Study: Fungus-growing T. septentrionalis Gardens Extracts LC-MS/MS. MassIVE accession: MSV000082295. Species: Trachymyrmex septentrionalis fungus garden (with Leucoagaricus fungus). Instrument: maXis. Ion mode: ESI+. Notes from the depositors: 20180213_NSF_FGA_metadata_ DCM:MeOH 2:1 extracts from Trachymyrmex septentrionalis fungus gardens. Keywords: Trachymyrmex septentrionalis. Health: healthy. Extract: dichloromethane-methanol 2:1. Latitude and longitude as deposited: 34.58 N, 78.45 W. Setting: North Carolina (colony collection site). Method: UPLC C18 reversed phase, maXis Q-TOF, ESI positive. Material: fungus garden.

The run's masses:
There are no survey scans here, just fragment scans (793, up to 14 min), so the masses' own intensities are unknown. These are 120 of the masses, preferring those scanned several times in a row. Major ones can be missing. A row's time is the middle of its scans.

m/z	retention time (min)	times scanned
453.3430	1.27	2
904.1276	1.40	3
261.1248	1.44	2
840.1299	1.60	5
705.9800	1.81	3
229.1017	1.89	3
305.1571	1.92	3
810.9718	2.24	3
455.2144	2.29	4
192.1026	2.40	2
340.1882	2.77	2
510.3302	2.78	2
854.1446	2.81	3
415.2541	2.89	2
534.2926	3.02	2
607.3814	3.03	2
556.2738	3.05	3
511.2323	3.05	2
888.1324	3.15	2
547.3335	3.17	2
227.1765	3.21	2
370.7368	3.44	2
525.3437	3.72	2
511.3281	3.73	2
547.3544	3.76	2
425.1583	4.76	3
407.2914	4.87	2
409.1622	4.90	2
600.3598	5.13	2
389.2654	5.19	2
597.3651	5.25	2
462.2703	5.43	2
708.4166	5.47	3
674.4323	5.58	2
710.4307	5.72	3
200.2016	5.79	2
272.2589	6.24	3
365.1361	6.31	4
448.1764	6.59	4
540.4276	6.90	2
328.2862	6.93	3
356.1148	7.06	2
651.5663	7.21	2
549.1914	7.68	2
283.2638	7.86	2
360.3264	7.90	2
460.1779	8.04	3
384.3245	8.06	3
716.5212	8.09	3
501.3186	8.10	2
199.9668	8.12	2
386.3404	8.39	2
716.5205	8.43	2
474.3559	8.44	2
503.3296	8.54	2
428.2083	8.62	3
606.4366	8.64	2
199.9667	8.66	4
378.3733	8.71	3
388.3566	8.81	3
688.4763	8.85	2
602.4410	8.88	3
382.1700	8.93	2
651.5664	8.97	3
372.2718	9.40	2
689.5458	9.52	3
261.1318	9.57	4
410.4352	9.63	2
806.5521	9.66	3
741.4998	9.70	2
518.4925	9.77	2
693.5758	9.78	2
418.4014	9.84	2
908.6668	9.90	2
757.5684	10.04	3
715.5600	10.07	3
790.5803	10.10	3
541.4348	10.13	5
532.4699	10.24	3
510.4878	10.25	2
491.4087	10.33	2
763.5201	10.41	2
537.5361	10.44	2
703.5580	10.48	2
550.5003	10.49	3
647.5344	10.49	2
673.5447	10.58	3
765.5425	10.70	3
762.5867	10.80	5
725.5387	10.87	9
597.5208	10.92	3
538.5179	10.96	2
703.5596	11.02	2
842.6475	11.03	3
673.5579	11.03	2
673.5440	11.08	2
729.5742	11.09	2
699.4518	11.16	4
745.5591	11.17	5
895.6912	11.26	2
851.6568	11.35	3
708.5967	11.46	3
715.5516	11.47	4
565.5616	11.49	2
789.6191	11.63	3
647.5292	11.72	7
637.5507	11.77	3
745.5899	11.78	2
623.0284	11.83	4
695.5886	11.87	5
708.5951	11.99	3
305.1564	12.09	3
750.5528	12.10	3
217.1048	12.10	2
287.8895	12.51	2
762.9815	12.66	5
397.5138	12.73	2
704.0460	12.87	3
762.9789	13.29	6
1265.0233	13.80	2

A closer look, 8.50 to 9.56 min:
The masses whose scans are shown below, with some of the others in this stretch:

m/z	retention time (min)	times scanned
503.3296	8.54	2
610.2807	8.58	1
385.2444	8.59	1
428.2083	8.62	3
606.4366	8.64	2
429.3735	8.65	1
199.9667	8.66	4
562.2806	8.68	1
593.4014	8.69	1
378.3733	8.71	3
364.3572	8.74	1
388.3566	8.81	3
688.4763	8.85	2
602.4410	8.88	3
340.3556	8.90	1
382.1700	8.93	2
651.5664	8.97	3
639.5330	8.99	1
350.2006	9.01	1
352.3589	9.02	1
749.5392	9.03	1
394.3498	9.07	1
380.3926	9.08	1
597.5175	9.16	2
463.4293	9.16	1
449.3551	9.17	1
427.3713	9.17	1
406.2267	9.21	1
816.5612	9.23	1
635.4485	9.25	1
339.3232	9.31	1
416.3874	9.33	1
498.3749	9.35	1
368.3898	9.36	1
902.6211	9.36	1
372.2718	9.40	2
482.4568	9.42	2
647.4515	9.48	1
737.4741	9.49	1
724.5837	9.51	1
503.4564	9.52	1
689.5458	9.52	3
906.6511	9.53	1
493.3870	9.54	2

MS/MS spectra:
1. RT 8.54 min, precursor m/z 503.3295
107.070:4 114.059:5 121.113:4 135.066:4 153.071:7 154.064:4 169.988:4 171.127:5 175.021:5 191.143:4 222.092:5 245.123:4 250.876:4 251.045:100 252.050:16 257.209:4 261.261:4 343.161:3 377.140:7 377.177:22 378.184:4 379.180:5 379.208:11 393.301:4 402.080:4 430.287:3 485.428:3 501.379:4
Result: Best ion formula, uncertain: C30H48O4P+. Estimated probability 0.58.
Peaks:
251.045: C12H12O4P+
Structure candidates for C30H47O4P [M+H]+, most likely first:
2-heptylundecyl diphenyl phosphate, CCCCCCCCCC(CCCCCCC)COP(=O)(Oc1ccccc1)Oc1ccccc1, p=0.38
bis(4-nonylphenyl) hydrogen phosphate, CCCCCCCCCc1ccc(OP(=O)(O)Oc2ccc(CCCCCCCCC)cc2)cc1, p=0.05
other, p=0.57

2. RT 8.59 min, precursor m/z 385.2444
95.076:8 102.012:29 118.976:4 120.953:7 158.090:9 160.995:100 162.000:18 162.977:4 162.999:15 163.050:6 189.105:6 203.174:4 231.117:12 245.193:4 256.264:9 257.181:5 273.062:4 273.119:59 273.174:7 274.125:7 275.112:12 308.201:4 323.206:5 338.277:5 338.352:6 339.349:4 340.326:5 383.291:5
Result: C19H37N4S2+; most likely C19H36N4S2 as [M+H]+. No structure assigned. Estimated probability 0.91.
Peaks:
273.119: C11H21N4S2+
257.181: C12H25N4S+
Structure candidates for C19H36N4S2 [M+H]+, most likely first:
4,6-bis(octylsulfanyl)-1,3,5-triazin-2-amine, CCCCCCCCSc1nc(N)nc(SCCCCCCCC)n1, p=0.37
6-(dioctylamino)-1H-1,3,5-triazine-2,4-dithione, CCCCCCCCN(CCCCCCCC)c1nc(=S)[nH]c(=S)[nH]1, p=0.11
6-[bis(2-ethylhexyl)amino]-1H-1,3,5-triazine-2,4-dithione, CCCCC(CC)CN(CC(CC)CCCC)c1nc(=S)[nH]c(=S)[nH]1, p=0.08
CCCCC(CC)CSc1nc(N)nc(SCC(CC)CCCC)n1 (in silico), p=0.06
other, p=0.38

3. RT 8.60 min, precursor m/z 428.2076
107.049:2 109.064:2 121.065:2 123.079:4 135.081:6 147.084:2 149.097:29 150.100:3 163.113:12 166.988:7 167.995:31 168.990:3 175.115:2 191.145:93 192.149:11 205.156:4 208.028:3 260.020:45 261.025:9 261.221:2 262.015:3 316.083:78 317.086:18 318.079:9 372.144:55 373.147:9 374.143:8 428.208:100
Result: C25H34NOS2+; most likely C25H33NOS2 as [M+H]+. No structure assigned. Estimated probability 0.94.
Peaks:
428.208: C25H34NOS2+ (precursor)
372.144: C21H26NOS2+ (C4H8 lost)
316.083: C17H18NOS2+
260.020: C13H10NOS2+
191.145: C13H19O+
167.995: C7H6NS2+
163.113: C11H15O+
149.097: C10H13O+
135.081: C9H11O+

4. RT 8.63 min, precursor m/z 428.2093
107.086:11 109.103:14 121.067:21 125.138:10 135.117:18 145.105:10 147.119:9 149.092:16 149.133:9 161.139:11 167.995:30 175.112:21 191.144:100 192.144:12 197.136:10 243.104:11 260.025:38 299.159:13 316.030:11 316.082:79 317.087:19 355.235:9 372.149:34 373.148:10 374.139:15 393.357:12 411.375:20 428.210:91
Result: Composition C25H34NOS2+; not identified further. This scan alone may not settle the call.

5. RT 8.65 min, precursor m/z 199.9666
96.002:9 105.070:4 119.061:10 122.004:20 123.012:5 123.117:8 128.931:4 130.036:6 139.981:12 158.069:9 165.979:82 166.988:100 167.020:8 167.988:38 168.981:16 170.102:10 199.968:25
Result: Composition C7H6NS3+; not identified further. This scan alone may not settle the call. Much of the strong signal is not assigned to this ion.

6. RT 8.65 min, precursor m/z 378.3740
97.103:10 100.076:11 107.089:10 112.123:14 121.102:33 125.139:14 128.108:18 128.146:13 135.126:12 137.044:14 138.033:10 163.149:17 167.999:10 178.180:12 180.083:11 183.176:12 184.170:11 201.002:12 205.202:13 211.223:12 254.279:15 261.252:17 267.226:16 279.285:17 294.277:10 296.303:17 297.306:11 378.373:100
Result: Best ion formula, uncertain: C25H48NO+. This scan alone may not settle the call.

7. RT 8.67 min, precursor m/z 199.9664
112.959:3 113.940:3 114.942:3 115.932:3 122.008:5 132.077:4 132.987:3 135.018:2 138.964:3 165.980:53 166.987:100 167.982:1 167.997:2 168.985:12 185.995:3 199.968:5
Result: C7H6NS3+; most likely C7H5NS3 as [M+H]+. No structure assigned. This scan alone may not settle the call. Estimated probability 0.70.
Peaks:
199.968: C7H6NS3+ (precursor)
166.987: C7H5NS2+•
Structure candidates for C7H5NS3 [M+H]+, most likely first:
2-(disulfanyl)-1,3-benzothiazole, SSc1nc2ccccc2s1, p=0.11
other, p=0.89

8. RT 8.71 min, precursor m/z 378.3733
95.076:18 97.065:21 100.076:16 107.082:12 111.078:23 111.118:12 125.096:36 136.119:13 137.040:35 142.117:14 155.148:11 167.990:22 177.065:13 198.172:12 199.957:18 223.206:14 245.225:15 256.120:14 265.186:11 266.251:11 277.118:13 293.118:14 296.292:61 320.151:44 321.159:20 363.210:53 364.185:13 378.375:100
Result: Best ion formula, uncertain: C25H48NO+. Much of the strong signal is not assigned to this ion.

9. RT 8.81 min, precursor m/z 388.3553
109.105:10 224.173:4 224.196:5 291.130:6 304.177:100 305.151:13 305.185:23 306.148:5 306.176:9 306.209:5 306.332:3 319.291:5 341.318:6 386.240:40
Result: Best ion formula, uncertain: C26H46NO+. This scan alone may not settle the call.

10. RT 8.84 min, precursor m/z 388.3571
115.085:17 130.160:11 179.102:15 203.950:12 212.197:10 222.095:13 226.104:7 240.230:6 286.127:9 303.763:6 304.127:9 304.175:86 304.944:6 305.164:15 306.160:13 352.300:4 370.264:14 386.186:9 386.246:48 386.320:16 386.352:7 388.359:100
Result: Best ion formula, uncertain: C26H46NO+. This scan alone may not settle the call. Much of the strong signal is not assigned to this ion.

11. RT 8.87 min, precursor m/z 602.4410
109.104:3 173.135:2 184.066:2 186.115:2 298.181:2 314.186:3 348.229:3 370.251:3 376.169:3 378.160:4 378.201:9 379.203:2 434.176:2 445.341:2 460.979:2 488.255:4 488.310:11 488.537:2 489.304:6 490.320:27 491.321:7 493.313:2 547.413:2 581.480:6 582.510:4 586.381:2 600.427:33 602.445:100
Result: Candidate ion formulas, none certain: C36H60NO6+, score 0.18. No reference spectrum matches.

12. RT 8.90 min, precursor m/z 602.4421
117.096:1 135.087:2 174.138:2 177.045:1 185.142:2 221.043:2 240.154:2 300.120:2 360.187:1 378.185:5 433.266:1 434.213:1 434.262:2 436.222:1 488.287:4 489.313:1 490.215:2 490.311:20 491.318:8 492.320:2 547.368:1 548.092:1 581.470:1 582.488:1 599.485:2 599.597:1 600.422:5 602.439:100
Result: Best ion formula, uncertain: C34H61NNaO6+. This scan alone may not settle the call.

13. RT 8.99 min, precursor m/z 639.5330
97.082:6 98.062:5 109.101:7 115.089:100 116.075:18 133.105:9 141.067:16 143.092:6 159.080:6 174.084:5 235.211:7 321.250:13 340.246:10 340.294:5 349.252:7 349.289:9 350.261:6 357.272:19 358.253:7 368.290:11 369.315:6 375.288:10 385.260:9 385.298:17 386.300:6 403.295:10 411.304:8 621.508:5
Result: By mass alone: 143.092 C5H11N4O+, 109.101 C8H13+. Formula: undetermined. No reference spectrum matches.

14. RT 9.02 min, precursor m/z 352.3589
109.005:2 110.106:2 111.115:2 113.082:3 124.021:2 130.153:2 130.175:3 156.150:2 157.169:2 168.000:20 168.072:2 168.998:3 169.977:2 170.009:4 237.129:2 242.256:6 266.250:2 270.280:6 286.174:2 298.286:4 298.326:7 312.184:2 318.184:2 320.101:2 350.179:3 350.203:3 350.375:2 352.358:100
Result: Neutral losses: 3 H2O to 298.326. Formula: undetermined. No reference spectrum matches.

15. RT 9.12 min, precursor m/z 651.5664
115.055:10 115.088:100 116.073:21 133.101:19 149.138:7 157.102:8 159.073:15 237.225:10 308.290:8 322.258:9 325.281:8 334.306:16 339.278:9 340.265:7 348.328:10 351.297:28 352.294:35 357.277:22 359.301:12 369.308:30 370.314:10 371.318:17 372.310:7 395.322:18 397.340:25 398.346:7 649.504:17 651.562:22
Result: Best ion formula, uncertain: C39H75N2O5+. Much of the strong signal is not assigned to this ion.

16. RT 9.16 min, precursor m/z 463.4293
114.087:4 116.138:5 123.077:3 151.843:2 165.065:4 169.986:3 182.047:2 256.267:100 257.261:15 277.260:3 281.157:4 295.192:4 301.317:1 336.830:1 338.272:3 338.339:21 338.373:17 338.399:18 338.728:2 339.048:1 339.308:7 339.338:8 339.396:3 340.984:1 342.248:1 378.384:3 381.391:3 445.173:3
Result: Best ion formula, uncertain: C29H55N2O2+. This scan alone may not settle the call. Much of the strong signal is not assigned to this ion.

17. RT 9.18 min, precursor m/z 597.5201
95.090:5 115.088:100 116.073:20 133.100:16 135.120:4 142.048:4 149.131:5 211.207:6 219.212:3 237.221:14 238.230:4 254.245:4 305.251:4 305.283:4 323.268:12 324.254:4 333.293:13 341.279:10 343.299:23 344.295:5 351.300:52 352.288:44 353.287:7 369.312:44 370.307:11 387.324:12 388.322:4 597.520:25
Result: C35H69N2O5+; most likely C35H68N2O5 as [M+H]+. No structure assigned. Estimated probability 0.96. Likely class: Carboxylic acids and derivatives.
Peaks:
597.520: C35H69N2O5+ (precursor)
387.324: C21H43N2O4+
369.312: C21H41N2O3+
352.288: C21H38NO3+
351.300: C21H39N2O2+
341.279: C19H37N2O3+
324.254: C19H34NO3+
323.268: C19H35N2O2+
237.221: C16H29O+
211.207: C14H27O+
149.131: C11H17+
Structure candidates for C35H68N2O5 [M+H]+, most likely first:
CCCCCCCCCCCCCC(=O)OC(CCCCCCCCCCCCC)CC(=O)NC(CCCN)C(=O)O (in silico), p=0.16
other, p=0.84

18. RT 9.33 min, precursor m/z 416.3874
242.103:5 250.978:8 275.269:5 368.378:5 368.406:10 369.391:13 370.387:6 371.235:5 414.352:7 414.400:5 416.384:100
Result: Best ion formula, uncertain: C26H51NNaO+. This ion alone may not settle the call.

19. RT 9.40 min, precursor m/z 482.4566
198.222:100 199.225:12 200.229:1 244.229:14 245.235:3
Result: Composition C30H60NO3+; not identified further. Estimated probability 0.94.
Peaks:
198.222: C13H28N+

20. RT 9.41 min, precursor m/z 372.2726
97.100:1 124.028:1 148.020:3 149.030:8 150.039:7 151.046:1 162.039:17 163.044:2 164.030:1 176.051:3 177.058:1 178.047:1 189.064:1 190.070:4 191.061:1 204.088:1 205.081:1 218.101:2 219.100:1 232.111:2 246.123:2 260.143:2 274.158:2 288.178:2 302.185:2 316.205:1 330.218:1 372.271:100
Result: Best ion formula, uncertain: C24H38NS+. This scan alone may not settle the call.

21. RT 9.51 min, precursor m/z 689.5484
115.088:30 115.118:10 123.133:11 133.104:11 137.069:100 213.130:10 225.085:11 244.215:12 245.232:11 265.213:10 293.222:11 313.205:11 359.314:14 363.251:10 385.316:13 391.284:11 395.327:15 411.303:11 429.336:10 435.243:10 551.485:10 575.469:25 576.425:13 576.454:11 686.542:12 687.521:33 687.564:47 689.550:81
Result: By mass alone: 115.088 C5H11N2O+. Formula: undetermined. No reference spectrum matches.

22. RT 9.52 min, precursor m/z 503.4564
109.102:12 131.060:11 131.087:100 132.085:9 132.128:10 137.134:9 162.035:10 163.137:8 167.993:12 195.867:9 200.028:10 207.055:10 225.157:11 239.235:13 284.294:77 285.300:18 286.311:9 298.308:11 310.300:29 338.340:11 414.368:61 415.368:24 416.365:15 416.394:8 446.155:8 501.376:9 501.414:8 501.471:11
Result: By mass alone: 137.134 C10H17+, 131.060 C8H7N2+, 109.102 C8H13+. Formula: undetermined. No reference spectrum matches.

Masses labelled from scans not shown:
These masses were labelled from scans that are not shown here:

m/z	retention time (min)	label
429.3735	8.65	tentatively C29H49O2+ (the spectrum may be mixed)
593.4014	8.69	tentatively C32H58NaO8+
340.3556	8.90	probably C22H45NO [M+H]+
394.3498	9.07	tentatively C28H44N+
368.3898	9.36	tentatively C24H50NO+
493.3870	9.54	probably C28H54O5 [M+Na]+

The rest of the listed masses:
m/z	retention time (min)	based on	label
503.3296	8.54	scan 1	tentatively C30H48O4P+
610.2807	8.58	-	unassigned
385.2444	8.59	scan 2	probably C19H36N4S2 [M+H]+
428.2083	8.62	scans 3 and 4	probably C25H33NOS2 [M+H]+
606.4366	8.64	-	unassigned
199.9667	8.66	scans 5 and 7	probably C7H5NS3 [M+H]+
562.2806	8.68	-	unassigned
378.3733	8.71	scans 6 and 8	tentatively C25H48NO+
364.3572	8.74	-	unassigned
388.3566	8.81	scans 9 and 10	tentatively C26H46NO+
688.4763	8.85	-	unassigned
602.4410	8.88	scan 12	tentatively C34H61NNaO6+
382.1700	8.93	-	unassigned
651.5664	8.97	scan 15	tentatively C39H75N2O5+ (the spectrum may be mixed)
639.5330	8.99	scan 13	unassigned
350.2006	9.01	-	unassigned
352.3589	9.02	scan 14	unassigned
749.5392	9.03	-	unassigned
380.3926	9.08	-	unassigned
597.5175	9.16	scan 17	probably C35H68N2O5 [M+H]+
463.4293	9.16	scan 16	tentatively C29H55N2O2+ (the spectrum may be mixed)
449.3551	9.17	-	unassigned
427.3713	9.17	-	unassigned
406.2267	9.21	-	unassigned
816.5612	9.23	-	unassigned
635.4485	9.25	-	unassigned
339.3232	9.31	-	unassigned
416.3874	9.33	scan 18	tentatively C26H51NNaO+
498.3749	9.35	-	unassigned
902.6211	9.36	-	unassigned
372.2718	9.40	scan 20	tentatively C24H38NS+
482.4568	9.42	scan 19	C30H60NO3+
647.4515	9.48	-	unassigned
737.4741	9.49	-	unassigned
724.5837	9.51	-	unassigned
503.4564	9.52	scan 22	unassigned
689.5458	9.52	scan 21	unassigned
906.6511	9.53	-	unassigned